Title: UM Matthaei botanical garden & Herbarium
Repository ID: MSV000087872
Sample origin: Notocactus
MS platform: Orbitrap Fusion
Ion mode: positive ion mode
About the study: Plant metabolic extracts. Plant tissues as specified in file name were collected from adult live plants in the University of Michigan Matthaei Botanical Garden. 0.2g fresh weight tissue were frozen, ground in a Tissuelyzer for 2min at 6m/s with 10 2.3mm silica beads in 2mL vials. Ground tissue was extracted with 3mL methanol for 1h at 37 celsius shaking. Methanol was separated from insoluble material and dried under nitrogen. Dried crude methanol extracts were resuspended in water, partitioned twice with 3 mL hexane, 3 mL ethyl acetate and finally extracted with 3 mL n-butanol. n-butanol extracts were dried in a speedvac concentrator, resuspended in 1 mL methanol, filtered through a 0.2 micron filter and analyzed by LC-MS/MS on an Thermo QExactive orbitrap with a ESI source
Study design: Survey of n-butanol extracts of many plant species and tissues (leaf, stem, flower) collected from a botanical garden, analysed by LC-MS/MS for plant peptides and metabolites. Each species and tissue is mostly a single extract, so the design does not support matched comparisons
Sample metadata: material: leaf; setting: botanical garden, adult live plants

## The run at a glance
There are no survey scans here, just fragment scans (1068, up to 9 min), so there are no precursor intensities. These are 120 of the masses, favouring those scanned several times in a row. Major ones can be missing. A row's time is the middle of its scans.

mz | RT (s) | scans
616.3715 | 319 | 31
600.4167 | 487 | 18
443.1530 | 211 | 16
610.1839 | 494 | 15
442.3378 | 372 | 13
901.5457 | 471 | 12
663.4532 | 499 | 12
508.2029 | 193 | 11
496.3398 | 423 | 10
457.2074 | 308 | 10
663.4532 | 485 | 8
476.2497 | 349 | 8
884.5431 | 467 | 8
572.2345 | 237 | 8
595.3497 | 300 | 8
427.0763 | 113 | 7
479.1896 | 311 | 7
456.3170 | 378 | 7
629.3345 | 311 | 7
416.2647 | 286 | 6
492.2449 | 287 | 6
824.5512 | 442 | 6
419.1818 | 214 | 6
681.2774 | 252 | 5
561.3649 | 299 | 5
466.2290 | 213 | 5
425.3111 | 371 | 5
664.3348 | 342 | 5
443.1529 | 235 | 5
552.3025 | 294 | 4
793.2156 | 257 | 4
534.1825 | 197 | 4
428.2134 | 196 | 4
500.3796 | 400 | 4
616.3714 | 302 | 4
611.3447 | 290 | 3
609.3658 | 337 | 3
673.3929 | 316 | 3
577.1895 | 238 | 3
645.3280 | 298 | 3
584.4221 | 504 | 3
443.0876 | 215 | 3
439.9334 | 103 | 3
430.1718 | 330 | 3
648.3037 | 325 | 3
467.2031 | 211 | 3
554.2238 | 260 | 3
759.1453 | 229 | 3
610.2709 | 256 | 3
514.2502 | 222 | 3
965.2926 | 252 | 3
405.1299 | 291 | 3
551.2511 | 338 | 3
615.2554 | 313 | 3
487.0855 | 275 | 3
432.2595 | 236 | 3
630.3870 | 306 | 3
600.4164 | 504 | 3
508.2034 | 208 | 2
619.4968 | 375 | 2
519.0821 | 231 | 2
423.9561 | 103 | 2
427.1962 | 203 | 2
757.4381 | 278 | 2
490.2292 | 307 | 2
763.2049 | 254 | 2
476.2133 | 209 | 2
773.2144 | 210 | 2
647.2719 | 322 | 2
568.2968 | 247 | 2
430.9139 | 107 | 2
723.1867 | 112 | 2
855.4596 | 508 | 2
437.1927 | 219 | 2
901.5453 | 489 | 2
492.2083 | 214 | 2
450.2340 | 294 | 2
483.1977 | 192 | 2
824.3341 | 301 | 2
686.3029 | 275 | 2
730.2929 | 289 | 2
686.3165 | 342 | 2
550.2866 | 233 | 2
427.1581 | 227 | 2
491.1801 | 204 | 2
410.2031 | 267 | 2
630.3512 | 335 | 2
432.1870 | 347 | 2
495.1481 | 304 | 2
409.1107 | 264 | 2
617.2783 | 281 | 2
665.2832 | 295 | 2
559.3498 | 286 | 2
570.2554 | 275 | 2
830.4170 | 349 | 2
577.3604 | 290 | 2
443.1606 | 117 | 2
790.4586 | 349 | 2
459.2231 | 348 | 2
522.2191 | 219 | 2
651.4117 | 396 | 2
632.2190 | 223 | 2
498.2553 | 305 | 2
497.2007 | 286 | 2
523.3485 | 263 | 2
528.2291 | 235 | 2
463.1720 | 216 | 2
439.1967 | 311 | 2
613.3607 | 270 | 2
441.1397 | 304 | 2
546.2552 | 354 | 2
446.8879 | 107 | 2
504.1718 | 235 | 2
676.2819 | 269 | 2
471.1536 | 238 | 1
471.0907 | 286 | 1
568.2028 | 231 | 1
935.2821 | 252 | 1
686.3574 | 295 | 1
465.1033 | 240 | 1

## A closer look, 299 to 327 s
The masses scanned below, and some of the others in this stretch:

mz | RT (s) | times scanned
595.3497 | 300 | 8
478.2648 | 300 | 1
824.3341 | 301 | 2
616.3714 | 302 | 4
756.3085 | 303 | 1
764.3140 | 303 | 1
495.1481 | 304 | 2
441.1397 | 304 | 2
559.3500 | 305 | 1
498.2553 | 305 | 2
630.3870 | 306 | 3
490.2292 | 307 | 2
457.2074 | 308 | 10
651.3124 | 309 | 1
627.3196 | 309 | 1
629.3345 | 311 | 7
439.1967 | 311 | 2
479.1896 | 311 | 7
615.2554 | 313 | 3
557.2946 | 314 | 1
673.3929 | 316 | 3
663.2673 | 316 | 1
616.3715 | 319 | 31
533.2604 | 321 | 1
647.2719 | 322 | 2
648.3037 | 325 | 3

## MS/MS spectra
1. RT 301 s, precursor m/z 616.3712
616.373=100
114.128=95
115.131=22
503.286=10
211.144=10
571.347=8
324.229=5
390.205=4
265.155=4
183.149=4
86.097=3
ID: Likely formula C32H49N5O7 ([M+H]+, ion C32H50N5O7+). (p = 0.92). Likely class: Carboxylic acids and derivatives. A better scan would help confirm this.
Peaks: 114.128 C7H16N+; 183.149 C10H19N2O+; 211.144 C11H19N2O2+; 265.155 C14H21N2O3+; 324.229 C17H30N3O3+; 503.286 C26H39N4O6+; 571.347 C31H47N4O6+; 616.373 C32H50N5O7+ (precursor)

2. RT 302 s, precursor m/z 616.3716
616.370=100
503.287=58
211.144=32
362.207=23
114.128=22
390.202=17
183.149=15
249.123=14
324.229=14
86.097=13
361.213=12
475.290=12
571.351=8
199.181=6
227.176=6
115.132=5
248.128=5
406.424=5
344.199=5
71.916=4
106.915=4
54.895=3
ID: Likely formula C32H49N5O7 ([M+H]+, ion C32H50N5O7+). (p = 0.96). Likely class: Carboxylic acids and derivatives.
Peaks: 86.097 C5H12N+; 114.128 C7H16N+; 183.149 C10H19N2O+; 199.181 C11H23N2O+; 211.144 C11H19N2O2+; 227.176 C12H23N2O2+; 248.128 C14H18NO3+; 249.123 C13H17N2O3+; 324.229 C17H30N3O3+; 361.213 C20H29N2O4+; 362.207 C19H28N3O4+; 390.202 C20H28N3O5+; 475.290 C25H39N4O5+; 503.287 C26H39N4O6+; 571.351 C31H47N4O6+; 616.370 C32H50N5O7+ (precursor)

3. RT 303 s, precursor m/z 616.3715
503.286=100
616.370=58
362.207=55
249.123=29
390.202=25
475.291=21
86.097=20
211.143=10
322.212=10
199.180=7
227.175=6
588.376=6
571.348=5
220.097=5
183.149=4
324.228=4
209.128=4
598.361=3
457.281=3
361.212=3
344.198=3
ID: Likely formula C32H49N5O7 ([M+H]+, ion C32H50N5O7+). (p = 0.98). Likely class: Carboxylic acids and derivatives.
Peaks: 86.097 C5H12N+; 183.149 C10H19N2O+; 199.180 C11H23N2O+; 211.143 C11H19N2O2+; 220.097 C12H14NO3+; 227.175 C12H23N2O2+; 249.123 C13H17N2O3+; 322.212 C17H28N3O3+; 324.228 C17H30N3O3+; 362.207 C19H28N3O4+; 390.202 C20H28N3O5+; 475.291 C25H39N4O5+; 503.286 C26H39N4O6+; 571.348 C31H47N4O6+; 588.376 C31H50N5O6+; 616.370 C32H50N5O7+ (precursor)

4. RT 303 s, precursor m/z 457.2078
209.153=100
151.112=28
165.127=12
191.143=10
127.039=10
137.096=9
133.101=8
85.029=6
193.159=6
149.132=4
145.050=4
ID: The ion is C22H33O10+. (p = 0.99). Likely class: Fatty Acyls.
Peaks: 85.029 C4H5O2+; 127.039 C6H7O3+; 133.101 C10H13+; 137.096 C9H13O+; 145.050 C6H9O4+; 149.132 C11H17+; 151.112 C10H15O+; 165.127 C11H17O+; 191.143 C13H19O+; 193.159 C13H21O+; 209.153 C13H21O2+

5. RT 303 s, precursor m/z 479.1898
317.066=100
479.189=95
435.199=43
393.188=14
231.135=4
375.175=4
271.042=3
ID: Best ion formula, uncertain: C22H32NaO10+. A better scan would help confirm this.

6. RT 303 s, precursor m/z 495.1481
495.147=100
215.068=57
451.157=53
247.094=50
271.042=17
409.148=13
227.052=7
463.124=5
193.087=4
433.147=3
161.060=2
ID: Likely formula C21H28O12 ([M+Na]+, ion C21H28NaO12+). (p = 0.94).
Peaks: 193.087 C11H13O3+; 215.068 C11H12NaO3+; 227.052 C8H12NaO6+; 247.094 C12H16NaO4+; 271.042 C9H12NaO8+; 409.148 C18H26NaO9+; 433.147 C20H26NaO9+; 451.157 C20H28NaO10+; 463.124 C20H24NaO11+; 495.147 C21H28NaO12+ (precursor)

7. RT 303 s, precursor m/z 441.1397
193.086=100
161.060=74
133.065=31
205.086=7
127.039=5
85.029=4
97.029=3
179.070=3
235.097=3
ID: The ion is C20H25O11+. (p = 0.98).
Peaks: 85.029 C4H5O2+; 127.039 C6H7O3+; 133.065 C9H9O+; 161.060 C10H9O2+; 193.086 C11H13O3+; 205.086 C12H13O3+

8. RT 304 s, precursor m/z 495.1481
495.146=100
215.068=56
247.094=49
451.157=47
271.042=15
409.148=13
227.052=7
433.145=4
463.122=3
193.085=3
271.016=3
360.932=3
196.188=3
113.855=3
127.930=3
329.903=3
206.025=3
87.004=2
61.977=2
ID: Likely formula C21H28O12 ([M+Na]+, ion C21H28NaO12+). (p = 0.93).
Peaks: 215.068 C11H12NaO3+; 227.052 C8H12NaO6+; 247.094 C12H16NaO4+; 271.042 C9H12NaO8+; 409.148 C18H26NaO9+; 451.157 C20H28NaO10+; 463.122 C20H24NaO11+; 495.146 C21H28NaO12+ (precursor)

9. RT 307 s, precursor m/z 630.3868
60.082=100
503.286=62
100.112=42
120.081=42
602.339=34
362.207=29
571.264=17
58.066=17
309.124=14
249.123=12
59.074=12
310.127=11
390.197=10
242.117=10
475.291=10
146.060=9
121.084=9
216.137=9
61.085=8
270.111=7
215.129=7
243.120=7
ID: Likely formula C33H51N5O7 ([M+H]+, ion C33H52N5O7+). (p = 0.78).
Peaks: 58.066 C3H8N+; 60.082 C3H10N+; 100.112 C6H14N+; 120.081 C8H10N+; 146.060 C9H8NO+; 249.123 C13H17N2O3+; 309.124 C18H17N2O3+; 310.127 C13H18N4O5+•; 362.207 C19H28N3O4+; 390.197 C15H28N5O7+; 475.291 C25H39N4O5+; 503.286 C26H39N4O6+

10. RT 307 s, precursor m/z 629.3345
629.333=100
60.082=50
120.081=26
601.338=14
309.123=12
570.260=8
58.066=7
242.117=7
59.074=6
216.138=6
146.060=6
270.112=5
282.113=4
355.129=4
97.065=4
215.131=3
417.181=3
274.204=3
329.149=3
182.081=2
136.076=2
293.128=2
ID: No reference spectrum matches. No formula scored well. Precursor loses CO to 601.338, C3H9N to 570.260. Fragments with one fitting formula: 120.081 C8H10N+, 97.065 C6H9O+, 60.082 C3H10N+, 58.066 C3H8N+. Often a marker: 120.081 (phenylalanine immonium); isomers are possible.

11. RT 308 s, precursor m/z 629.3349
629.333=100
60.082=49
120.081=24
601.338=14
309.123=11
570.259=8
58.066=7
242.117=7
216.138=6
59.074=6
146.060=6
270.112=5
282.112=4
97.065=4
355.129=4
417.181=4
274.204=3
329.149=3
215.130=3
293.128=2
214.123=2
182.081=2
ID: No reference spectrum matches. No formula scored well. Fragments with one fitting formula: 120.081 C8H10N+, 97.065 C6H9O+, 60.082 C3H10N+, 58.066 C3H8N+. Often a marker: 120.081 (phenylalanine immonium); isomers are possible.

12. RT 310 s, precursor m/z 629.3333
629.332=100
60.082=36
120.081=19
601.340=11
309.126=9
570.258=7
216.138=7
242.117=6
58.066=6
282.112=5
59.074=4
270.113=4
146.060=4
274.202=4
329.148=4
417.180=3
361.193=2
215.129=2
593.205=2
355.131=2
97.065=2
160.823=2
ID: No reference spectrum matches. No formula scored well. Precursor loses CO to 601.340. Fragments with one fitting formula: 120.081 C8H10N+, 97.065 C6H9O+, 60.082 C3H10N+, 58.066 C3H8N+. Often a marker: 120.081 (phenylalanine immonium); isomers are possible.

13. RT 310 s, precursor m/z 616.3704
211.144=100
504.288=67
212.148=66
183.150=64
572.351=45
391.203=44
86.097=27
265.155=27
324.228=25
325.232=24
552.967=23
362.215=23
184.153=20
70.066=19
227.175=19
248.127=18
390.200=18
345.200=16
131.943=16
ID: Likely formula C32H49N5O7 ([M+H]+, ion C32H50N5O7+). A better scan would help confirm this. (p = 0.90).
Peaks: 70.066 C4H8N+; 86.097 C5H12N+; 183.150 C10H19N2O+; 211.144 C11H19N2O2+; 227.175 C12H23N2O2+; 248.127 C12H16N4O2+•; 265.155 C14H21N2O3+; 324.228 C17H30N3O3+; 345.200 C14H27N5O5+•; 390.200 C15H28N5O7+; 504.288 C30H38N3O4+

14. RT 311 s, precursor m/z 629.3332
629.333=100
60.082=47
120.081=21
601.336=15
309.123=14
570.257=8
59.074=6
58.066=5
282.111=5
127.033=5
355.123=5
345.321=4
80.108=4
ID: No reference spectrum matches. No formula scored well. Fragments with one fitting formula: 120.081 C8H10N+, 60.082 C3H10N+, 58.066 C3H8N+. Often a marker: 120.081 (phenylalanine immonium); isomers are possible.

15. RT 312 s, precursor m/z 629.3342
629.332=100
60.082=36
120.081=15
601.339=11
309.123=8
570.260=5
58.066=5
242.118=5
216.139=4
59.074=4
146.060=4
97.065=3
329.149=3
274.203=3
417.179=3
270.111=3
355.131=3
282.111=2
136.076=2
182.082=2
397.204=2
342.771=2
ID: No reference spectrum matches. No formula scored well. Precursor loses CO to 601.339, C3H9N to 570.260. Fragments with one fitting formula: 120.081 C8H10N+, 97.065 C6H9O+, 60.082 C3H10N+, 58.066 C3H8N+. Often a marker: 120.081 (phenylalanine immonium); isomers are possible.

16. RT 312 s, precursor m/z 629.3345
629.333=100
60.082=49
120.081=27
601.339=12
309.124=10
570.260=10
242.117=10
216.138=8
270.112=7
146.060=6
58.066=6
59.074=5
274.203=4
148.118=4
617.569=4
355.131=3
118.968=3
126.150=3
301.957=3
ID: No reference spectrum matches. No formula scored well. Precursor loses CO to 601.339, C3H9N to 570.260. Fragments with one fitting formula: 120.081 C8H10N+, 60.082 C3H10N+, 58.066 C3H8N+. Often a marker: 120.081 (phenylalanine immonium); isomers are possible.

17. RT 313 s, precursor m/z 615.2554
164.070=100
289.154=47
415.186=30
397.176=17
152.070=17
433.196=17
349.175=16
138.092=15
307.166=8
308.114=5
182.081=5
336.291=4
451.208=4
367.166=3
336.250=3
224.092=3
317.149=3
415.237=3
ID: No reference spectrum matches. Formula candidates: C31H39N2O11+, score 0.11. Fragments with one fitting formula: 138.092 C8H12NO+.

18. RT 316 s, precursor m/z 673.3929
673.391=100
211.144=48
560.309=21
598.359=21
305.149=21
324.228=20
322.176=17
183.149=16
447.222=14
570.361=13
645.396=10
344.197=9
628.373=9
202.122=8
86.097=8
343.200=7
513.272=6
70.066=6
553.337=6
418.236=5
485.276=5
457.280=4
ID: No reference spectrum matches. No formula scored well. Precursor loses CH3NO to 628.373, C2H5NO2 to 598.359. Fragments with one fitting formula: 86.097 C5H12N+, 70.066 C4H8N+. Often a marker: 86.097 (leucine or isoleucine immonium); isomers are possible.

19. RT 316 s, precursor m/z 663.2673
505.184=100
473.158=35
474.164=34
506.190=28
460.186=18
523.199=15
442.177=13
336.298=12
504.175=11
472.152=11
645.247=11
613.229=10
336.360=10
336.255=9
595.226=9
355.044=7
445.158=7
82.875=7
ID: Best ion formula, uncertain: C34H39N4O10+. (p = 0.50).
Peaks: 442.177 C26H24N3O4+; 445.158 C17H25N4O10+; 460.186 C26H26N3O5+; 472.152 C26H22N3O6+; 474.164 C26H24N3O6+; 504.175 C27H26N3O7+; 523.199 C29H31O9+; 613.229 C33H33N4O8+

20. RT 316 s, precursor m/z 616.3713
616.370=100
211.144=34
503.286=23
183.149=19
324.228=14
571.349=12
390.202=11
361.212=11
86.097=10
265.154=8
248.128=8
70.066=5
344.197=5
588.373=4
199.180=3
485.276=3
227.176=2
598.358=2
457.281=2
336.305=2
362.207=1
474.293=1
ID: Likely formula C32H49N5O7 ([M+H]+, ion C32H50N5O7+). (p = 0.97).
Peaks: 70.066 C4H8N+; 86.097 C5H12N+; 183.149 C10H19N2O+; 199.180 C11H23N2O+; 211.144 C11H19N2O2+; 227.176 C12H23N2O2+; 248.128 C14H18NO3+; 265.154 C14H21N2O3+; 324.228 C17H30N3O3+; 344.197 C19H26N3O3+; 361.212 C20H29N2O4+; 362.207 C19H28N3O4+; 390.202 C20H28N3O5+; 457.281 C25H37N4O4+; 474.293 C21H40N5O7+; 485.276 C26H37N4O5+; 503.286 C26H39N4O6+; 571.349 C31H47N4O6+; 598.358 C32H48N5O6+; 616.370 C32H50N5O7+ (precursor)

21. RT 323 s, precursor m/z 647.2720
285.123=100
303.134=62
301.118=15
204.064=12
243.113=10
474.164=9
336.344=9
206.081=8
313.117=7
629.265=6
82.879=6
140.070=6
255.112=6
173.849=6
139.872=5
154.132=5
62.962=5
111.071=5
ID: Best ion formula, uncertain: C33H43O13+. A better scan would help confirm this. Much of the strong signal is not assigned to this ion.

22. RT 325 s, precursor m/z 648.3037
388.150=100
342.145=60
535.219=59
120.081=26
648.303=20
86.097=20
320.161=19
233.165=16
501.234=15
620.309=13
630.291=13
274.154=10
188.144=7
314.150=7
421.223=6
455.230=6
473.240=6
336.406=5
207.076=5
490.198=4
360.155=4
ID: Likely formula C34H41N5O8 ([M+H]+, ion C34H42N5O8+). (p = 0.95).
Peaks: 86.097 C5H12N+; 120.081 C8H10N+; 188.144 C13H18N+; 207.076 C10H11N2O3+; 233.165 C14H21N2O+; 274.154 C15H20N3O2+; 314.150 C17H20N3O3+; 320.161 C16H22N3O4+; 342.145 C18H20N3O4+; 388.150 C19H22N3O6+; 455.230 C24H31N4O5+; 473.240 C24H33N4O6+; 490.198 C27H28N3O6+; 501.234 C25H33N4O7+; 535.219 C28H31N4O7+; 620.309 C33H42N5O7+; 630.291 C34H40N5O7+; 648.303 C34H42N5O8+ (precursor)

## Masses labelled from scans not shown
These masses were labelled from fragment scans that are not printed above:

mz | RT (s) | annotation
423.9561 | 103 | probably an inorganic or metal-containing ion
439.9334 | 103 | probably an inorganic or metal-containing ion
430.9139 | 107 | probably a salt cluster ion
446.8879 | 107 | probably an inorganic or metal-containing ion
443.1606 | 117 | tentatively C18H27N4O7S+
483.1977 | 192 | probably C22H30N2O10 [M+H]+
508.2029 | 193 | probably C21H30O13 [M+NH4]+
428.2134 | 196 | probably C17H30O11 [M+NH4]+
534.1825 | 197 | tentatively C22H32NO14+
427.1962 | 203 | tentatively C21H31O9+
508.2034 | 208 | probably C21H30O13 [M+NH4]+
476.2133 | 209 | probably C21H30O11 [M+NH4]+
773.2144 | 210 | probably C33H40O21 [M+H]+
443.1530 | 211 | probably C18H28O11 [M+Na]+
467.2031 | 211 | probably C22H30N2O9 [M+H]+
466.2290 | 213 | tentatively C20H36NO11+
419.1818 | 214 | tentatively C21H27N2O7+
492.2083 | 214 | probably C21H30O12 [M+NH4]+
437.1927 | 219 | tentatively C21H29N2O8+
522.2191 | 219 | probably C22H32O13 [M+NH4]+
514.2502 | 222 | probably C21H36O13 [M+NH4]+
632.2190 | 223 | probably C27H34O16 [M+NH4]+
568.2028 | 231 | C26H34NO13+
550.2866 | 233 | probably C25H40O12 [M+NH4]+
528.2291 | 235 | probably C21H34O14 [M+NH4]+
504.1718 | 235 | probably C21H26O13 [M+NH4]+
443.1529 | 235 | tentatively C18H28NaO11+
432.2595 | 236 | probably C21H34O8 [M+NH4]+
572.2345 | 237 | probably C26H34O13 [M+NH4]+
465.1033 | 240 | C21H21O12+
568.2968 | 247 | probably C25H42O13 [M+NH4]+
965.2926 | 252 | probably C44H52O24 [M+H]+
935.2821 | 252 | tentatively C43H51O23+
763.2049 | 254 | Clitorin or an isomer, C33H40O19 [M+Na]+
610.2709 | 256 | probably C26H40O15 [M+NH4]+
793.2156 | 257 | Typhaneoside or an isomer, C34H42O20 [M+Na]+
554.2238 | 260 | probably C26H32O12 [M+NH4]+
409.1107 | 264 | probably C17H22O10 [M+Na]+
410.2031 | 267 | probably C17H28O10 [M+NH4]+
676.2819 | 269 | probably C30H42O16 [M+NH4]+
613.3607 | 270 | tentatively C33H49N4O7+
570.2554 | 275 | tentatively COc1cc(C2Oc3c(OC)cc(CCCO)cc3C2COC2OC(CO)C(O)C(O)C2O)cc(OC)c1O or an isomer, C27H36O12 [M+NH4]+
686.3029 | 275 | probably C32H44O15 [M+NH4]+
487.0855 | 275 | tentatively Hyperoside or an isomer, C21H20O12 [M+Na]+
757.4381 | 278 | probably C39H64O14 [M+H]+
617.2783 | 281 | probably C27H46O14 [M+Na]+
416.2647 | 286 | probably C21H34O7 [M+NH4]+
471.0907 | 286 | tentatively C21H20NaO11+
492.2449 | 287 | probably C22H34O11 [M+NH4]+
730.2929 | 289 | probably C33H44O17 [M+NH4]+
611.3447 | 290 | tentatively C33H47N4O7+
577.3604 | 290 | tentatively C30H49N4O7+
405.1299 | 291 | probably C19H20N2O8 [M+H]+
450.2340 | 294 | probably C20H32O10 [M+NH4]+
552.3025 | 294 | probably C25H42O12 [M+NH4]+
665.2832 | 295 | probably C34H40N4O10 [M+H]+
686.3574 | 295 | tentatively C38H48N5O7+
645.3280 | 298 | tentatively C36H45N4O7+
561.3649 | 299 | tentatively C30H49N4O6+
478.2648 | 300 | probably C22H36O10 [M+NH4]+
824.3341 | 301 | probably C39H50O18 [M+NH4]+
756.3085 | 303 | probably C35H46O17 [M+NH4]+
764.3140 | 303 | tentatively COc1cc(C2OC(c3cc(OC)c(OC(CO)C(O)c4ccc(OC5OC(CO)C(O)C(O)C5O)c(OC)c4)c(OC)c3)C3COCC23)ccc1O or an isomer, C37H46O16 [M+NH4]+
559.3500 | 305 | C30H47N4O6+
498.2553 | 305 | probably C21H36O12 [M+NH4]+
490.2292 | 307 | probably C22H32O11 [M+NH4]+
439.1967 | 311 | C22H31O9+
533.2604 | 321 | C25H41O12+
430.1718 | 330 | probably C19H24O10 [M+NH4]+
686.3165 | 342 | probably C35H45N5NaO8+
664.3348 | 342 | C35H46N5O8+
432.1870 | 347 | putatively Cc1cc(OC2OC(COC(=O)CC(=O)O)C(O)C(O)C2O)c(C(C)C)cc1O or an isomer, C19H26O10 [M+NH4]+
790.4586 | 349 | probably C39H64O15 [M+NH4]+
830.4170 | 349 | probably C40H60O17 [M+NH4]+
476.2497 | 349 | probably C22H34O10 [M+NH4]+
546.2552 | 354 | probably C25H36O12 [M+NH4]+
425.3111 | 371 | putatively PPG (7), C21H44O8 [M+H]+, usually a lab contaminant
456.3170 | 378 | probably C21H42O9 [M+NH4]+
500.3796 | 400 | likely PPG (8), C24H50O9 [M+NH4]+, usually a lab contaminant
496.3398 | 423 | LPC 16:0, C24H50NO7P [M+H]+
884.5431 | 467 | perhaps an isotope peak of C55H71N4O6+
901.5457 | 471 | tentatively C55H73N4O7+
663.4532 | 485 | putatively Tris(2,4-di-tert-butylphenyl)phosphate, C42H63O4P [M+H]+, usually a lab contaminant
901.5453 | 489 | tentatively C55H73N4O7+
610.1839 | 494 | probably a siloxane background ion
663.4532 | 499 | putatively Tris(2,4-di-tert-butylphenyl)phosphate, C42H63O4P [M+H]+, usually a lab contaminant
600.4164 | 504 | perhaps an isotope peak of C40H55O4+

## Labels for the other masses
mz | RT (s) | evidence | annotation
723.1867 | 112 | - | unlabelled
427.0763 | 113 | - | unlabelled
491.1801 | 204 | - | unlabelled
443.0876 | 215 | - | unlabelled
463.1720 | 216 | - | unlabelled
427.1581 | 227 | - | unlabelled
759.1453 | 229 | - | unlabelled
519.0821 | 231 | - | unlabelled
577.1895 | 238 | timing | probably [M+Na]+ of the molecule that gives 572.2345 (C26H34O13)
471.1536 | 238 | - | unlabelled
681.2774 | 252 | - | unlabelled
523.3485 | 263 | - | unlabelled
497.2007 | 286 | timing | probably [M+Na]+ of the molecule that gives 492.2449 (C22H34O11)
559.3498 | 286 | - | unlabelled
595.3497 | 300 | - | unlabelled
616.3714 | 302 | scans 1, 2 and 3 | probably C32H49N5O7 [M+H]+
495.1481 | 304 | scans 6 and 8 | probably C21H28O12 [M+Na]+
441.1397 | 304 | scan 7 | C20H25O11+
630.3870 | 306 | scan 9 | probably C33H51N5O7 [M+H]+
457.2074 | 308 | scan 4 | C22H33O10+
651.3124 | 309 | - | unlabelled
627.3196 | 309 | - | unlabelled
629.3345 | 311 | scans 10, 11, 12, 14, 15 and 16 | unlabelled
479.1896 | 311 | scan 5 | tentatively C22H32NaO10+
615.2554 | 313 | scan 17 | unlabelled
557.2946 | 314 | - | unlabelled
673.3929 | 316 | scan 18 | unlabelled
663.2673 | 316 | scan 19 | tentatively C34H39N4O10+
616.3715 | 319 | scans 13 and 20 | probably C32H49N5O7 [M+H]+
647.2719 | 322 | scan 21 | tentatively C33H43O13+ (the spectrum may be mixed)
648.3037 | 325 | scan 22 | probably C34H41N5O8 [M+H]+
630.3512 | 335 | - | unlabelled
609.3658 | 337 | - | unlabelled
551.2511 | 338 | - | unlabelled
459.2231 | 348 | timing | probably [M+H]+ of the molecule that gives 476.2497 (C22H34O10)
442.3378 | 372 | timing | probably [M+NH4]+ of the molecule that gives 425.3111 (putatively PPG (7)), usually a lab contaminant
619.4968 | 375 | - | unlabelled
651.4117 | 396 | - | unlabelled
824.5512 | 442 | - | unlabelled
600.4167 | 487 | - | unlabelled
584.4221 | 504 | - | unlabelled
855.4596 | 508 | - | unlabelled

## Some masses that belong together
- At 237 s, 2 masses probably come from one molecule, C26H34O13: 572.2345 [M+NH4]+ and 577.1895 [M+Na]+.
- At 287 s, 2 masses probably come from one molecule, C22H34O11: 492.2449 [M+NH4]+ and 497.2007 [M+Na]+.
- At 349 s, 2 masses probably come from one molecule, C22H34O10: 476.2497 [M+NH4]+ and 459.2231 [M+H]+.
- At 371 s, 2 masses probably come from one molecule, putatively PPG (7) (C21H44O8), usually a lab contaminant: 425.3111 [M+H]+ and 442.3378 [M+NH4]+.